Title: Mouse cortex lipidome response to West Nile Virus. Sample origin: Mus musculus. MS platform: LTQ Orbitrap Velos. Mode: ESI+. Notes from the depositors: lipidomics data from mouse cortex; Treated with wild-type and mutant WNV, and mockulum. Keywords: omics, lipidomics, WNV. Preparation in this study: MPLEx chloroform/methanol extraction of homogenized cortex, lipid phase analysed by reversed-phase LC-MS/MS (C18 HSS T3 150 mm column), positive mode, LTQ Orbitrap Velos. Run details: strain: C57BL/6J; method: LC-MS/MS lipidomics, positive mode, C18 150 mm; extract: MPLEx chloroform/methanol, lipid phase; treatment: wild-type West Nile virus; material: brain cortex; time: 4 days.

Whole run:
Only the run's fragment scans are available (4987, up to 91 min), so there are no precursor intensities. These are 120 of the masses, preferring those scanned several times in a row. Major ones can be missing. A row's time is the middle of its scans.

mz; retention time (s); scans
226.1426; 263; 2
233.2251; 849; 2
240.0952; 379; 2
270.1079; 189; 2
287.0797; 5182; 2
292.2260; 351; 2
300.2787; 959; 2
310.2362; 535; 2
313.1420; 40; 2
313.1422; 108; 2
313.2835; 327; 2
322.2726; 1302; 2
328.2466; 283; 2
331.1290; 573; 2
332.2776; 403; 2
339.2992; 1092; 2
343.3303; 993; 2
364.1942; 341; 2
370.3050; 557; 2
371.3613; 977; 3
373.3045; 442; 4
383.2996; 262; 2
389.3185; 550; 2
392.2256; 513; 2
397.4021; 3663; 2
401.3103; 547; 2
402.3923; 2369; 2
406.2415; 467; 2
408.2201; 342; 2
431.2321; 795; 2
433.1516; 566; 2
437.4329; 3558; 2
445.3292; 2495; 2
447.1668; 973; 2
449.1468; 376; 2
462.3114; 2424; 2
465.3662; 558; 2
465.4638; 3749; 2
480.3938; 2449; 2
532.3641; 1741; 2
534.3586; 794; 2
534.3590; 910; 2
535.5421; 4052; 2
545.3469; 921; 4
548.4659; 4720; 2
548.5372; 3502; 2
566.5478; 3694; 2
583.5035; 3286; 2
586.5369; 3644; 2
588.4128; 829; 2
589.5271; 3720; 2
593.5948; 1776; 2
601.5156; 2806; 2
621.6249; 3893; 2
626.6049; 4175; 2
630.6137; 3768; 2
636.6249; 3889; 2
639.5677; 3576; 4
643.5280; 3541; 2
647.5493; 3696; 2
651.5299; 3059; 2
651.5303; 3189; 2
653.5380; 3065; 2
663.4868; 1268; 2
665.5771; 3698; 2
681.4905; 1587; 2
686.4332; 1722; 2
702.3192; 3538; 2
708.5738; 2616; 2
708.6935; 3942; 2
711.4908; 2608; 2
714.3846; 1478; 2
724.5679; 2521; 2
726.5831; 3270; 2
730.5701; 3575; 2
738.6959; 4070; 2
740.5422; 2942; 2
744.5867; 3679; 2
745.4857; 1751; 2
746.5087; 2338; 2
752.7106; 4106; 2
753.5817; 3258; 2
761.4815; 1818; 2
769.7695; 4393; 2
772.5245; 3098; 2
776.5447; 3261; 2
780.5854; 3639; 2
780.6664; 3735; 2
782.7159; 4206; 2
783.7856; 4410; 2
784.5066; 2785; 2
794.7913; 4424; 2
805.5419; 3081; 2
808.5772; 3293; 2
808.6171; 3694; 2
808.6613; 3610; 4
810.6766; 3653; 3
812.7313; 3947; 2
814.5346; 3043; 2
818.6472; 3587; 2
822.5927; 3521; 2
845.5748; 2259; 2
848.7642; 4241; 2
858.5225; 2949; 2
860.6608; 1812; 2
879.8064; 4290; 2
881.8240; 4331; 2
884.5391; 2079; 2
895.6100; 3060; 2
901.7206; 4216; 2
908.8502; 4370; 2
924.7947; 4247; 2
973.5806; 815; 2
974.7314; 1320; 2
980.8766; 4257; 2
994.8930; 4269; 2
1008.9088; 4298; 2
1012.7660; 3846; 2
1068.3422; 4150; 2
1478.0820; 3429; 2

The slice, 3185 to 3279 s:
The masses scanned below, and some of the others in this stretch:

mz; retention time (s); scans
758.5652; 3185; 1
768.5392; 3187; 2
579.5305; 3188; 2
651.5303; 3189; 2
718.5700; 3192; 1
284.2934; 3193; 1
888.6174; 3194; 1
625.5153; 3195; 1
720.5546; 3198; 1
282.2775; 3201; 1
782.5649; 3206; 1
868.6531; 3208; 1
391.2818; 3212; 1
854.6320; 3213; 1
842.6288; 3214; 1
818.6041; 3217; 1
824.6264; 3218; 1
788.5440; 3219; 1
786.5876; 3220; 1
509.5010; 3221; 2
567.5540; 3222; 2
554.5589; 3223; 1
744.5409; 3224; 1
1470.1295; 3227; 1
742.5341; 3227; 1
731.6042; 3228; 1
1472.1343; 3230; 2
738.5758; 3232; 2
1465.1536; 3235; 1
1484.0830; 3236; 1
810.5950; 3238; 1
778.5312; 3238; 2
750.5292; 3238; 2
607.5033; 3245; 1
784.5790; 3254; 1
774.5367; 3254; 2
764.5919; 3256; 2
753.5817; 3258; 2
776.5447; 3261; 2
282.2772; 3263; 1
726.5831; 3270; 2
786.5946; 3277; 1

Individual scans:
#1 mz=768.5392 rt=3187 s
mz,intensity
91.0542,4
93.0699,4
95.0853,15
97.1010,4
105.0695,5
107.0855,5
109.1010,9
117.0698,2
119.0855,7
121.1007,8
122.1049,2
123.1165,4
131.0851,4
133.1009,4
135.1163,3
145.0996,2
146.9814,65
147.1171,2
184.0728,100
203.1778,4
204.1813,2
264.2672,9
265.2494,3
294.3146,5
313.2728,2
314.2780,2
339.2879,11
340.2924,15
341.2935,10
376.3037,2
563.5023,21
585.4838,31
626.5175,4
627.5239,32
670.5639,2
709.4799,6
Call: Mass differences fit C2H8NO4P to 627.5239. Low-mass fragments fit 121.1007 C9H13+, 119.0855 C9H11+, 109.1010 C8H13+, 105.0695 C8H9+, 95.0853 C7H11+.

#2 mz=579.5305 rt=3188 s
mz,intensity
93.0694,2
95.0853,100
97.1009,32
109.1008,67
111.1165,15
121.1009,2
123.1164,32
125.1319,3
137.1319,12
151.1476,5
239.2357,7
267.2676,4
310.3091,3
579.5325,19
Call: Tentative composition C37H71O4+.
Peak assignments: 95.0853: C7H11+; 97.1009: C7H13+; 109.1008: C8H13+; 111.1165: C8H15+; 123.1164: C9H15+; 137.1319: C10H17+; 151.1476: C11H19+; 239.2357: C16H31O+; 579.5325: C37H71O4+ (precursor)

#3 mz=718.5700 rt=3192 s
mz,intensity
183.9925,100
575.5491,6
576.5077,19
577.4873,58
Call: Tentative composition C40H81NO7P+. A better scan would help confirm this.

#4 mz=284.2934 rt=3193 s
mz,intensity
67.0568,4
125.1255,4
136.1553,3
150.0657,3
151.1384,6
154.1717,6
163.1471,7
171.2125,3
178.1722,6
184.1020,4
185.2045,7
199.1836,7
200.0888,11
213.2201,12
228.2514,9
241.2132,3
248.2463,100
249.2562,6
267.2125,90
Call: Tentative composition C18H38NO+.

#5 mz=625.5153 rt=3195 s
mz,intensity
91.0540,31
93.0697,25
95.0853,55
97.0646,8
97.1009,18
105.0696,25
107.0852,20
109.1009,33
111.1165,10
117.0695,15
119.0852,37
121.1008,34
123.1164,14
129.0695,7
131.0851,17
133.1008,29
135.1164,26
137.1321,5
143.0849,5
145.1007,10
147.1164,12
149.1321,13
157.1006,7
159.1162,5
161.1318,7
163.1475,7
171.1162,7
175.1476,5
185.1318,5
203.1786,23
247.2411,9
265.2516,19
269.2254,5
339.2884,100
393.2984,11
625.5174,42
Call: Ion C41H69O4+, likely [M+H-H2O]+ of C41H70O5; structure open.
Peak assignments: 91.0540: C7H7+; 93.0697: C7H9+; 95.0853: C7H11+; 97.0646: C6H9O+; 97.1009: C7H13+; 105.0696: C8H9+; 107.0852: C8H11+; 109.1009: C8H13+; 111.1165: C8H15+; 117.0695: C9H9+; 119.0852: C9H11+; 121.1008: C9H13+; 123.1164: C9H15+; 129.0695: C10H9+; 131.0851: C10H11+; 133.1008: C10H13+; 135.1164: C10H15+; 137.1321: C10H17+; 143.0849: C11H11+; 145.1007: C11H13+; 147.1164: C11H15+; 149.1321: C11H17+; 157.1006: C12H13+; 159.1162: C12H15+; 161.1318: C12H17+; 163.1475: C12H19+; 171.1162: C13H15+; 175.1476: C13H19+; 185.1318: C14H17+; 203.1786: C15H23+; 247.2411: C18H31+; 265.2516: C18H33O+; 269.2254: C20H29+; 339.2884: C21H39O3+; 393.2984: C24H41O4+; 625.5174: C41H69O4+ (precursor)

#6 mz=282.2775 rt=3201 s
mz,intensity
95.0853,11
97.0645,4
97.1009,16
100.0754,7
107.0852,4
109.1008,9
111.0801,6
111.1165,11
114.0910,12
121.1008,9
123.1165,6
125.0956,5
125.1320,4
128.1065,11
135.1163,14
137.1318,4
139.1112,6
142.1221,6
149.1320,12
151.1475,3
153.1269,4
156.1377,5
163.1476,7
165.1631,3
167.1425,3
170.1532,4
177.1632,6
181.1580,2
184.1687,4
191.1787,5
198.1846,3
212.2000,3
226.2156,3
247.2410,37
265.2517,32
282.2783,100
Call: Tentatively the lipid FA 18:1 amide (C18H35NO, [M+H]+).
Peak assignments: 95.0853: C7H11+; 97.0645: C6H9O+; 97.1009: C7H13+; 100.0754: C5H10NO+; 107.0852: C8H11+; 109.1008: C8H13+; 111.0801: C7H11O+; 111.1165: C8H15+; 114.0910: C6H12NO+; 121.1008: C9H13+; 123.1165: C9H15+; 125.0956: C8H13O+; 125.1320: C9H17+; 128.1065: C7H14NO+; 135.1163: C10H15+; 137.1318: C10H17+; 139.1112: C9H15O+; 142.1221: C8H16NO+; 149.1320: C11H17+; 151.1475: C11H19+; 153.1269: C10H17O+; 156.1377: C9H18NO+; 165.1631: C12H21+; 167.1425: C11H19O+; 170.1532: C10H20NO+; 181.1580: C12H21O+; 184.1687: C11H22NO+ loss of C7H14; 198.1846: C12H24NO+ loss of C6H12; 212.2000: C13H26NO+ loss of C5H10; 226.2156: C14H28NO+ loss of C4H8; 247.2410: C18H31+ loss of H2O + NH3; 265.2517: C18H33O+ loss of NH3; 282.2783: C18H36NO+ (precursor)

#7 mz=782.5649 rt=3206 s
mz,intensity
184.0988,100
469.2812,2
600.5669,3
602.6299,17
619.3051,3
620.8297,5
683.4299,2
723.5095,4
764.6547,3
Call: Tentative composition C44H81NO8P+. Some main peaks are unassigned, so the spectrum may be mixed.

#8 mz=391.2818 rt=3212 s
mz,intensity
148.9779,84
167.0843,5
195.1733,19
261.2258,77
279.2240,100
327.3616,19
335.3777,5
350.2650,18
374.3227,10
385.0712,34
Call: Ion C24H39O4+, likely [M+H]+ of C24H38O4; structure open. Some main peaks are unassigned, so the spectrum may be mixed.

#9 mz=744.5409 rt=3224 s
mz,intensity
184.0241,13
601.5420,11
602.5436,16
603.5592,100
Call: Tentative composition C41H77NO8P+. The selected precursor is its M+2 isotope peak.

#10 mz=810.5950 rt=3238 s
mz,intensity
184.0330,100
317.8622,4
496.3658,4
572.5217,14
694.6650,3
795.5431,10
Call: Tentative composition C46H85NO8P+.

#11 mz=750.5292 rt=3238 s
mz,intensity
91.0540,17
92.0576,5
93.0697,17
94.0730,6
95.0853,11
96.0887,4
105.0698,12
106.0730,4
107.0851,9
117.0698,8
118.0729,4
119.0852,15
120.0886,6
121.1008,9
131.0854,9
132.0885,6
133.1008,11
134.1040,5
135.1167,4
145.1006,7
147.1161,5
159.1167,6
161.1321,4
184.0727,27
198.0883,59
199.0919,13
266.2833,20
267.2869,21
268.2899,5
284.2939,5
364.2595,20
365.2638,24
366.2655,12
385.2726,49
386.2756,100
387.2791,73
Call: Low-mass fragments fit 159.1167 C12H15+, 147.1161 C11H15+, 145.1006 C11H13+, 133.1008 C10H13+, 131.0854 C10H11+, 121.1008 C9H13+, 119.0852 C9H11+, 117.0698 C9H9+, 107.0851 C8H11+, 105.0698 C8H9+, 95.0853 C7H11+, 93.0697 C7H9+, 91.0540 C7H7+.

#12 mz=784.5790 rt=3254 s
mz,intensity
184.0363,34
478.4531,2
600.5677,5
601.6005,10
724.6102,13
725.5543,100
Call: Tentative composition C44H83NO8P+. A better scan would help confirm this.

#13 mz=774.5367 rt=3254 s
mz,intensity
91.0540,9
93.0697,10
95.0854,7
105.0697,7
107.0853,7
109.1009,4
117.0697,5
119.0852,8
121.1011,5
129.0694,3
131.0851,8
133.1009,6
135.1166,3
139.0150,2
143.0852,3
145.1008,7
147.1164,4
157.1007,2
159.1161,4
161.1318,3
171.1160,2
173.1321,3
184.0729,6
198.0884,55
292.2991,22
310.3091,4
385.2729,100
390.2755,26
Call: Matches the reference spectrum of PE O-40:8: C45H76NO7P, ion [M+H]+.
Peak assignments: 91.0540: C7H7+; 93.0697: C7H9+; 95.0854: C7H11+; 105.0697: C8H9+; 107.0853: C8H11+; 109.1009: C8H13+; 117.0697: C9H9+; 119.0852: C9H11+; 121.1011: C9H13+; 129.0694: C10H9+; 131.0851: C10H11+; 133.1009: C10H13+; 135.1166: C10H15+; 139.0150: C3H8O4P+; 143.0852: C11H11+; 145.1008: C11H13+; 147.1164: C11H15+; 157.1007: C12H13+; 159.1161: C12H15+; 161.1318: C12H17+; 171.1160: C13H15+; 173.1321: C13H17+; 184.0729: C5H15NO4P+; 198.0884: C6H17NO4P+; 292.2991: C20H38N+; 310.3091: C20H40NO+; 385.2729: C25H37O3+; 390.2755: C20H41NO4P+

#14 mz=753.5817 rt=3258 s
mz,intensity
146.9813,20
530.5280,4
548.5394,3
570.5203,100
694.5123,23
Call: Lipid SM 36:1;O2 (C41H83N2O6P, [M+Na]+); chains and positions are not fixed.
Peak assignments: 146.9813: C2H5NaO4P+; 694.5123: C38H74NNaO6P+ loss of C3H9N

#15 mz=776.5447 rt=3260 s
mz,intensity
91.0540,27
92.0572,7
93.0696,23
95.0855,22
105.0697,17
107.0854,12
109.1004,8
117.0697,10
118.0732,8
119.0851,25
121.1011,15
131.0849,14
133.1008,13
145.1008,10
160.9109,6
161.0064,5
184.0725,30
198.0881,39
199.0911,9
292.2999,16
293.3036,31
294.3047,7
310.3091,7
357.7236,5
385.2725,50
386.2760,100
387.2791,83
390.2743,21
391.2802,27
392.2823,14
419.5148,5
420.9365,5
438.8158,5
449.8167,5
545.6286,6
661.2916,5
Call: Tentative composition C45H77NO7P+. The selected precursor is its M+2 isotope peak.

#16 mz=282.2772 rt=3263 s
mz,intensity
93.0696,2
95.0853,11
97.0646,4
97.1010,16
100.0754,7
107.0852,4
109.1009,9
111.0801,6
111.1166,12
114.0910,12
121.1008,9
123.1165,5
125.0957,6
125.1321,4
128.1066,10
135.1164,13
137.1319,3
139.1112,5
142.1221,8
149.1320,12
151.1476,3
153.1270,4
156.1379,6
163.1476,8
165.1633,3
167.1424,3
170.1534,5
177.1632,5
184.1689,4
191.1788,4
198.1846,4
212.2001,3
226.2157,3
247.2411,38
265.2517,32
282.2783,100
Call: Tentatively the lipid FA 18:1 amide (C18H35NO, [M+H]+).
Peak assignments: 93.0696: C7H9+; 95.0853: C7H11+; 97.0646: C6H9O+; 97.1010: C7H13+; 100.0754: C5H10NO+; 107.0852: C8H11+; 109.1009: C8H13+; 111.0801: C7H11O+; 111.1166: C8H15+; 114.0910: C6H12NO+; 121.1008: C9H13+; 123.1165: C9H15+; 125.0957: C8H13O+; 125.1321: C9H17+; 128.1066: C7H14NO+; 135.1164: C10H15+; 137.1319: C10H17+; 139.1112: C9H15O+; 142.1221: C8H16NO+; 149.1320: C11H17+; 151.1476: C11H19+; 153.1270: C10H17O+; 156.1379: C9H18NO+; 165.1633: C12H21+; 167.1424: C11H19O+; 170.1534: C10H20NO+; 184.1689: C11H22NO+ loss of C7H14; 198.1846: C12H24NO+ loss of C6H12; 212.2001: C13H26NO+ loss of C5H10; 226.2157: C14H28NO+ loss of C4H8; 247.2411: C18H31+ loss of H2O + NH3; 265.2517: C18H33O+ loss of NH3; 282.2783: C18H36NO+ (precursor)

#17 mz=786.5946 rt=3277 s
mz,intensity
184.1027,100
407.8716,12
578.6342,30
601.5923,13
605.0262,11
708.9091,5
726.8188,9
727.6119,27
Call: Tentative composition C44H85NO8P+.

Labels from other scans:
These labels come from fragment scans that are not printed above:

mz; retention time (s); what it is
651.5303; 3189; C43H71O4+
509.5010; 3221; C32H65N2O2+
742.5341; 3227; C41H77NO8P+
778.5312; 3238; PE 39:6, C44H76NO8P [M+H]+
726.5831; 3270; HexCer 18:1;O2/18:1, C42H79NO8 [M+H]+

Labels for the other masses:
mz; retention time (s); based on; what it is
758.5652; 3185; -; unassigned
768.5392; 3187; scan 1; unassigned
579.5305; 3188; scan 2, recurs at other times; tentatively C37H71O4+ (perhaps background, or a peak's tail)
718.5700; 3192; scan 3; tentatively C40H81NO7P+
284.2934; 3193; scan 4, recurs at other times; tentatively C18H38NO+ (perhaps background, or a peak's tail)
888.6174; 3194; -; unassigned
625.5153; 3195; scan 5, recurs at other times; probably C41H70O5 [M+H-H2O]+ (perhaps background, or a peak's tail)
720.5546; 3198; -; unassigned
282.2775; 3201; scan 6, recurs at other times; tentatively FA 18:1 amide, C18H35NO [M+H]+, usually a lab contaminant (perhaps background, or a peak's tail)
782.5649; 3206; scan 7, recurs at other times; tentatively C44H81NO8P+ (the spectrum may be mixed) (perhaps background, or a peak's tail)
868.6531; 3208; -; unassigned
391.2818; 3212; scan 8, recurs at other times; probably C24H38O4 [M+H]+ (the spectrum may be mixed) (perhaps background, or a peak's tail)
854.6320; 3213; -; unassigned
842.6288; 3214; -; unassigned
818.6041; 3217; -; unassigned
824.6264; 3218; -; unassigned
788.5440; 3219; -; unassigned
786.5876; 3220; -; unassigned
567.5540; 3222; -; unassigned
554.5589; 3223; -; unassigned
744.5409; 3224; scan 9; perhaps an isotope peak of C41H77NO8P+
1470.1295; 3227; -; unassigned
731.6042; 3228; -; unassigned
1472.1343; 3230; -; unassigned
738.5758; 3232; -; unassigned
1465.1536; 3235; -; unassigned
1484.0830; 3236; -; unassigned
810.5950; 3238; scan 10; tentatively C46H85NO8P+
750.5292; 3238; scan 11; unassigned
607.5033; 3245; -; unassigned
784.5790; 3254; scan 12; tentatively C44H83NO8P+
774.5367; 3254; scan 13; putatively PE O-40:8, C45H76NO7P [M+H]+
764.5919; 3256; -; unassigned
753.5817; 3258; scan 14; SM 36:1;O2, C41H83N2O6P [M+Na]+
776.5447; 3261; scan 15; perhaps an isotope peak of C45H77NO7P+
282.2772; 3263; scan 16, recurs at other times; tentatively FA 18:1 amide, C18H35NO [M+H]+, usually a lab contaminant (perhaps background, or a peak's tail)
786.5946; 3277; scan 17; tentatively C44H85NO8P+